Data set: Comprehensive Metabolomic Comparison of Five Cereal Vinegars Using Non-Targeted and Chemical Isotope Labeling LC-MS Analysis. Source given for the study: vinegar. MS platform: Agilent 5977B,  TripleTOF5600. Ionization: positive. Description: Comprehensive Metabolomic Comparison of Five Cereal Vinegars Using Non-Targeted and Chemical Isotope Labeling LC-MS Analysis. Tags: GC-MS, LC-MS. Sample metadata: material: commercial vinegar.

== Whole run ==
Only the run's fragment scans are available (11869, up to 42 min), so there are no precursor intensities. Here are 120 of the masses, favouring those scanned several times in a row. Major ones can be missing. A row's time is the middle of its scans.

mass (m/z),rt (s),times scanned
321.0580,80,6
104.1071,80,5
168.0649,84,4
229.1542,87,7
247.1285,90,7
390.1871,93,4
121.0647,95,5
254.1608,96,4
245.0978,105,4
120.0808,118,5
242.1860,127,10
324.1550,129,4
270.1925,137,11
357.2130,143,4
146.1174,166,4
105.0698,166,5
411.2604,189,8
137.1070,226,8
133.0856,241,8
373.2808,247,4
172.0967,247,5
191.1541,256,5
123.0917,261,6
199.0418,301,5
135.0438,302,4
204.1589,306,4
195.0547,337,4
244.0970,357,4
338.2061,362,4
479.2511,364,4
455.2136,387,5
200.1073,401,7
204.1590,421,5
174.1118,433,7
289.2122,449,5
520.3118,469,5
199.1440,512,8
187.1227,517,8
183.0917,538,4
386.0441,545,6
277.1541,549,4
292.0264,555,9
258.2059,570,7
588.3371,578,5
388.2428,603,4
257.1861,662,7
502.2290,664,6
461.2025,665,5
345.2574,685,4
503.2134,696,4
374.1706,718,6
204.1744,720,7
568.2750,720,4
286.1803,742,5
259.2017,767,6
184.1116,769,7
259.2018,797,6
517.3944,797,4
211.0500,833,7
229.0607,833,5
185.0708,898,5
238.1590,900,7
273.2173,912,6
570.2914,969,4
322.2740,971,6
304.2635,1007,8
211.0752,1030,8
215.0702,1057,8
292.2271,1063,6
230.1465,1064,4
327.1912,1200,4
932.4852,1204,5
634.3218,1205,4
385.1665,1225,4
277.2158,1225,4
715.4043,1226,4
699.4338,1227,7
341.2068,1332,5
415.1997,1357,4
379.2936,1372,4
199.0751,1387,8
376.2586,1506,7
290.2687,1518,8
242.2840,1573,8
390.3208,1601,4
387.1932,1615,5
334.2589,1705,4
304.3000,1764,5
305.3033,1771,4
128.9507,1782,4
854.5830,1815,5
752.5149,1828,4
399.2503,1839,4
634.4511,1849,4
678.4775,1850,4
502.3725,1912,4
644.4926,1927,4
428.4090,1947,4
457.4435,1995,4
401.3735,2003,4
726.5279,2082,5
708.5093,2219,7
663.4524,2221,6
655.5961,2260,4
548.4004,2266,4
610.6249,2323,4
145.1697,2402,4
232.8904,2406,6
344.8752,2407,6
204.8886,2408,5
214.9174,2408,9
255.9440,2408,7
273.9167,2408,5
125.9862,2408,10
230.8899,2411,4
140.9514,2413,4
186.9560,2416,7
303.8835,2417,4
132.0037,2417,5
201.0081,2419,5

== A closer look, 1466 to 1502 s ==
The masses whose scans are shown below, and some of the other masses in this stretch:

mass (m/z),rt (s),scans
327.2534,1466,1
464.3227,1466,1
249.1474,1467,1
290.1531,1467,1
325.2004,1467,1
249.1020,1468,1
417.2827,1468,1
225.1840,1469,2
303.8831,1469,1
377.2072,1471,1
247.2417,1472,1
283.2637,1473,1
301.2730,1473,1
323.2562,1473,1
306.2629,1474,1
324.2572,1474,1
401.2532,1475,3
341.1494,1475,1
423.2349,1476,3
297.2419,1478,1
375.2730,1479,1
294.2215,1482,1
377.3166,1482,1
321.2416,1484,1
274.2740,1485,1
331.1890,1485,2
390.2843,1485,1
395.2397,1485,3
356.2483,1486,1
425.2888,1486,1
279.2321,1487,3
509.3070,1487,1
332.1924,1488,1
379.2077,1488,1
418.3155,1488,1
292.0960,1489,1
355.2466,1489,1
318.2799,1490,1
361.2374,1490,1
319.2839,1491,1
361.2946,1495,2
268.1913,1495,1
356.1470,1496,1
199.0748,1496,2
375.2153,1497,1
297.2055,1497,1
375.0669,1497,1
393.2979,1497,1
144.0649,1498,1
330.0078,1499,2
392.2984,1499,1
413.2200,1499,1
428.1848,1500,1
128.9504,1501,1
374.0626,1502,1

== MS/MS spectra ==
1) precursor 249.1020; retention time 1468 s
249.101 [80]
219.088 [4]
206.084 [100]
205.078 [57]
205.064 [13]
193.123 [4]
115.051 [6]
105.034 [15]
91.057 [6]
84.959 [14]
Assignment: The ion is C16H13N2O+. Estimated probability 0.96.
Fragment ions: 249.101 precursor; 205.064 C15H9O+ loss of CH4N2; 105.034 C7H5O+

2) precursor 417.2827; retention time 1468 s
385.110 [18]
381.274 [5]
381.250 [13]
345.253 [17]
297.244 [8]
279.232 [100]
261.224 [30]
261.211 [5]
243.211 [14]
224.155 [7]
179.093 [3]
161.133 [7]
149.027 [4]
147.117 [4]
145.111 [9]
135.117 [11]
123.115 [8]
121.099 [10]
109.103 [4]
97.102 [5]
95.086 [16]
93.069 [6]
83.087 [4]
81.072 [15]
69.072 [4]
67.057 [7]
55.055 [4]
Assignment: Best ion formula, uncertain: C22H41O7+. Estimated probability 0.85.
Chance of each structure for C22H40O7 [M+H]+: 32% Agaric Acid, CCCCCCCCCCCCCCCCC(C(=O)O)C(O)(CC(=O)O)C(=O)O; 68% other
Fragment ions: 297.244 C18H33O3+; 279.232 C18H31O2+; 161.133 C12H17+; 147.117 C11H15+; 135.117 C10H15+; 97.102 C7H13+; 95.086 C7H11+; 93.069 C7H9+; 83.087 C6H11+; 55.055 C4H7+

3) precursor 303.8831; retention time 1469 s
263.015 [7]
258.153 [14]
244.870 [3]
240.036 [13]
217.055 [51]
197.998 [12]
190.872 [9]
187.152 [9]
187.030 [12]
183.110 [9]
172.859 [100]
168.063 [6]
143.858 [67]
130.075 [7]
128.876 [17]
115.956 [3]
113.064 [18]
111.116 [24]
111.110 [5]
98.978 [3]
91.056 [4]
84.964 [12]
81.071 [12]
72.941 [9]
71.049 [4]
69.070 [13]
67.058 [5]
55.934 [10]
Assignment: By mass alone: 81.071 C6H9+, 69.070 C5H9+. No confident formula. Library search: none.

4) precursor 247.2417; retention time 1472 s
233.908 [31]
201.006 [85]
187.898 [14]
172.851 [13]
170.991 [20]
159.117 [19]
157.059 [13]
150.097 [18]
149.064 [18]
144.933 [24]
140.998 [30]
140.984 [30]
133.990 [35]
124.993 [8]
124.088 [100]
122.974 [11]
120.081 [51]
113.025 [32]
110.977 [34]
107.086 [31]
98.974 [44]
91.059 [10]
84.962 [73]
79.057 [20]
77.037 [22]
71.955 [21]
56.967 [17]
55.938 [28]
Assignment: By mass alone: 107.086 C8H11+. No confident formula. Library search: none.

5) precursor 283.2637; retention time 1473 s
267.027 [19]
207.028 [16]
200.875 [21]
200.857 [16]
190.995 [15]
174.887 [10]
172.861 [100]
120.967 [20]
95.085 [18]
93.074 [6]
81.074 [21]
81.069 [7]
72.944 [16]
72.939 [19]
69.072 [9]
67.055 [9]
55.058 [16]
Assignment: Best ion formula, uncertain: C18H35O2+. This ion alone may not settle the call. Much of the strong signal is not assigned to this ion.

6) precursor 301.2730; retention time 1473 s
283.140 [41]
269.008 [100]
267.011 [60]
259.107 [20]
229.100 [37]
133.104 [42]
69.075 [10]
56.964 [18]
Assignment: Best ion formula, uncertain: C18H37O3+.

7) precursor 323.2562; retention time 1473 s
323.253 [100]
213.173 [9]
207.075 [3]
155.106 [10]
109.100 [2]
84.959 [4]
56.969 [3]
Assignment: Best ion formula, uncertain: C18H36NaO3+. This ion alone may not settle the call.

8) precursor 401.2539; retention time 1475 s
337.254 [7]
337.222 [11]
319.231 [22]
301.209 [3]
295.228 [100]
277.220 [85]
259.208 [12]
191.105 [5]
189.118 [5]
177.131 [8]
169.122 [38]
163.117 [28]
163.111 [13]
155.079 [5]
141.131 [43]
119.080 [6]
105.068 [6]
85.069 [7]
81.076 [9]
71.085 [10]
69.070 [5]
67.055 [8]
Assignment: By mass alone: 71.085 C5H11+, 67.055 C5H7+. No confident formula. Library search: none.

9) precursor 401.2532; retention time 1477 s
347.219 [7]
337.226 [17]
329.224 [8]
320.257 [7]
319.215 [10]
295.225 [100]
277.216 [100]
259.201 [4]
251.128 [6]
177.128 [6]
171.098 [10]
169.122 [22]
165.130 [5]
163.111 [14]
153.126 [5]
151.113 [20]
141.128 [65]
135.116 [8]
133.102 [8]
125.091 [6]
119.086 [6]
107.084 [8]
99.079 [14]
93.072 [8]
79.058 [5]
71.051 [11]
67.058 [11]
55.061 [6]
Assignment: By mass alone: 151.113 C10H15O+, 133.102 C10H13+, 119.086 C9H11+. No confident formula. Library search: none.

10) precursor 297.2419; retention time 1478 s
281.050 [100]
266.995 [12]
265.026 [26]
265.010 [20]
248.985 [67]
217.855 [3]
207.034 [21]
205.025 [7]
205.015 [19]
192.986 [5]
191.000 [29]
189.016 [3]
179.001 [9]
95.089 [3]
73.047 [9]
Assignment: Reads as siloxane background ion. Estimated probability 0.95.

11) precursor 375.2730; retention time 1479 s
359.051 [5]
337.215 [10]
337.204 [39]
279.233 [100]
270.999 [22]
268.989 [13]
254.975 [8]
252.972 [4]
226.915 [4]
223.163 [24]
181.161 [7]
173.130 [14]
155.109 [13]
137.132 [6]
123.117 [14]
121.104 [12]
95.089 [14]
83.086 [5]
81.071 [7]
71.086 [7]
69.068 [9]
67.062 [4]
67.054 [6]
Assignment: By mass alone: 123.117 C9H15+, 81.071 C6H9+, 71.086 C5H11+, 67.054 C5H7+. No confident formula. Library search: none.

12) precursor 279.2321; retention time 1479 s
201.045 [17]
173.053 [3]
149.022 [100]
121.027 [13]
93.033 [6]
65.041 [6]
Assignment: Best ion formula, uncertain: C18H31O2+. The call may need more than this one scan. Much of the strong signal is not assigned to this ion.

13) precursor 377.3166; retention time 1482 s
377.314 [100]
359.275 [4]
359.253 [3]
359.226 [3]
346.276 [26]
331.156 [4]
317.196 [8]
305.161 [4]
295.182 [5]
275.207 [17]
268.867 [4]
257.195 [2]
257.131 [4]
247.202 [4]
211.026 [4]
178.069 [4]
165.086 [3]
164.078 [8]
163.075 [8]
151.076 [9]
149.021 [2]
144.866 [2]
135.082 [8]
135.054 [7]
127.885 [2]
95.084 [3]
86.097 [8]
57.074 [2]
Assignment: Mass differences fit CH5N to 346.276. By mass alone: 86.097 C5H12N+. Often a marker: 86.097 (leucine or isoleucine immonium); isomers are possible. No confident formula. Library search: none.

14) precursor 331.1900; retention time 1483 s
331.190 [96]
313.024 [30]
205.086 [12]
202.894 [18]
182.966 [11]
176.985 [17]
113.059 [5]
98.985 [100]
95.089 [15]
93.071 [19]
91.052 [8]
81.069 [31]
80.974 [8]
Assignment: Best ion formula, uncertain: C20H27O4+. The call may need more than this one scan.

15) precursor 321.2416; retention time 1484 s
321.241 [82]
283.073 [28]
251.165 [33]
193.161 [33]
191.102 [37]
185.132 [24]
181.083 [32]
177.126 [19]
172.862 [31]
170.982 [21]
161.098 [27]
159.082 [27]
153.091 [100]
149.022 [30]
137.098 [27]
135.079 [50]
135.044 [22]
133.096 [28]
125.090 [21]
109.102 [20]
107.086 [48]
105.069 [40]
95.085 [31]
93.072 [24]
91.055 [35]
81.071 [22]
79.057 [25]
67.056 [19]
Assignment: The ion is C20H33O3+.

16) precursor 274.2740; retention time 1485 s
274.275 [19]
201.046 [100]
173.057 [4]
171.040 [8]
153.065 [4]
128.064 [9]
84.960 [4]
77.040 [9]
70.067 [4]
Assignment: Best ion formula, uncertain: C16H36NO2+. Much of the strong signal is not assigned to this ion.

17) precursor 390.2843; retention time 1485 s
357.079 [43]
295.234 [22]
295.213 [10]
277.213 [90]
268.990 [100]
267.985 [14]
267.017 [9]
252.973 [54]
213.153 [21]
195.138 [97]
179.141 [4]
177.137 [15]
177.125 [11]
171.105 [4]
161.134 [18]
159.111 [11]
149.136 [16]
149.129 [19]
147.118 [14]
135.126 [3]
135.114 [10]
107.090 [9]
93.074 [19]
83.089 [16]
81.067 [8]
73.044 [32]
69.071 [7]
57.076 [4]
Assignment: Best ion formula, uncertain: C20H40NO6+. Much of the strong signal is not assigned to this ion.

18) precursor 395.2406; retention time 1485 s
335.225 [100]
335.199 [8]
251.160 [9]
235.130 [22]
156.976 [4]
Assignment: Best ion formula, uncertain: C20H36NaO6+. A better scan would help confirm this.

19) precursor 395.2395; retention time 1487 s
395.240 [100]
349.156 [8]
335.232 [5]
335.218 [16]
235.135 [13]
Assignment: Best ion formula, uncertain: C20H36NaO6+.

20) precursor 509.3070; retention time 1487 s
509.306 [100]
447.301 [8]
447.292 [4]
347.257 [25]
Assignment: Best ion formula, uncertain: C26H46NaO8+. Estimated probability 0.64.

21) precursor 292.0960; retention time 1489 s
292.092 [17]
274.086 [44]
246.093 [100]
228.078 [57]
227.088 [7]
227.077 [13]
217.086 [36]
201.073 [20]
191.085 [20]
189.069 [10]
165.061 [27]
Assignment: Likely formula C18H13NO3 ([M+H]+, ion C18H14NO3+). Estimated probability 0.73.
Fragment ions: 274.086 C18H12NO2+ loss of H2O; 246.093 C17H12NO+ loss of CH2O2; 191.085 C15H11+; 189.069 C15H9+

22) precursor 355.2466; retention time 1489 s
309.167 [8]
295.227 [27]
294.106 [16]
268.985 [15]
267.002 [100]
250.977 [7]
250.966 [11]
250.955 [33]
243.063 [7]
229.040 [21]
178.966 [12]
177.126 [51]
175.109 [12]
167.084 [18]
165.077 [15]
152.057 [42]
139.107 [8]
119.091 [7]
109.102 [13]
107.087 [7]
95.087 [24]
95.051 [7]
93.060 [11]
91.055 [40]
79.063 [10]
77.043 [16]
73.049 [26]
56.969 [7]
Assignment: Mass differences fit C2H4O2 to 295.227. By mass alone: 109.102 C8H13+, 91.055 C7H7+. Often a marker: 91.055 (benzyl or tropylium); isomers are possible. No confident formula. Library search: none.

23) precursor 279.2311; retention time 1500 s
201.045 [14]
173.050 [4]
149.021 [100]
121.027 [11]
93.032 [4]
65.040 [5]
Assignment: Best ion formula, uncertain: C18H31O2+. The call may need more than this one scan. Much of the strong signal is not assigned to this ion.

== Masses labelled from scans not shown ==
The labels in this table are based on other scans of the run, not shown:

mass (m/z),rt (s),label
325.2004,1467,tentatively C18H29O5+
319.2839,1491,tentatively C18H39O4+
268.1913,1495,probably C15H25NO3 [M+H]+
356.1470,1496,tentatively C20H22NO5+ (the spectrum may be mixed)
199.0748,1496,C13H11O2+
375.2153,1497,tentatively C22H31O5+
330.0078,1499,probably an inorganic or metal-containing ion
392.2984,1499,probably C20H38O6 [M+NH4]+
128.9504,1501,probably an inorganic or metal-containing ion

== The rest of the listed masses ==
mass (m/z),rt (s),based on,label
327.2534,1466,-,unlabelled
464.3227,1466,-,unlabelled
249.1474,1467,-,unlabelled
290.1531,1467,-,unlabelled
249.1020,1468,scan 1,C16H13N2O+
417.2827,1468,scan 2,tentatively C22H41O7+
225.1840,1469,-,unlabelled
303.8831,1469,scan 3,unlabelled
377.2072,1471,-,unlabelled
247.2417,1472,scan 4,unlabelled
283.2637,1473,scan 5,tentatively C18H35O2+ (the spectrum may be mixed)
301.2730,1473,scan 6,tentatively C18H37O3+
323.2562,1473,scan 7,tentatively C18H36NaO3+
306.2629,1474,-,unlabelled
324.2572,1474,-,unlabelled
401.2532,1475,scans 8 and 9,unlabelled
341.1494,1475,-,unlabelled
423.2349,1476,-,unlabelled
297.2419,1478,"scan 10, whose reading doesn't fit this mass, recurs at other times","unlabelled (perhaps background, or a peak's tail)"
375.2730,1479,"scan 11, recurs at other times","unlabelled (perhaps background, or a peak's tail)"
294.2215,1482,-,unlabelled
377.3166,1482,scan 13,unlabelled
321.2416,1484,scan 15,probably C20H33O3+
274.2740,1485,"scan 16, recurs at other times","tentatively C16H36NO2+ (the spectrum may be mixed) (perhaps background, or a peak's tail)"
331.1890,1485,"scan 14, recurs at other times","tentatively C20H27O4+ (perhaps background, or a peak's tail)"
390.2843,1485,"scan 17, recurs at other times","tentatively C20H40NO6+ (the spectrum may be mixed) (perhaps background, or a peak's tail)"
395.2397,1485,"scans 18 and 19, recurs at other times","tentatively C20H36NaO6+ (perhaps background, or a peak's tail)"
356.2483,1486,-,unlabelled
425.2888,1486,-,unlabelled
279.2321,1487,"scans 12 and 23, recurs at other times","tentatively C18H31O2+ (the spectrum may be mixed) (perhaps background, or a peak's tail)"
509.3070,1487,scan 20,tentatively C26H46NaO8+
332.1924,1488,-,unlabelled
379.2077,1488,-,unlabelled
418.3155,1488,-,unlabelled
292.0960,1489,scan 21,probably C18H13NO3 [M+H]+
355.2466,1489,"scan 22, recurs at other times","unlabelled (perhaps background, or a peak's tail)"
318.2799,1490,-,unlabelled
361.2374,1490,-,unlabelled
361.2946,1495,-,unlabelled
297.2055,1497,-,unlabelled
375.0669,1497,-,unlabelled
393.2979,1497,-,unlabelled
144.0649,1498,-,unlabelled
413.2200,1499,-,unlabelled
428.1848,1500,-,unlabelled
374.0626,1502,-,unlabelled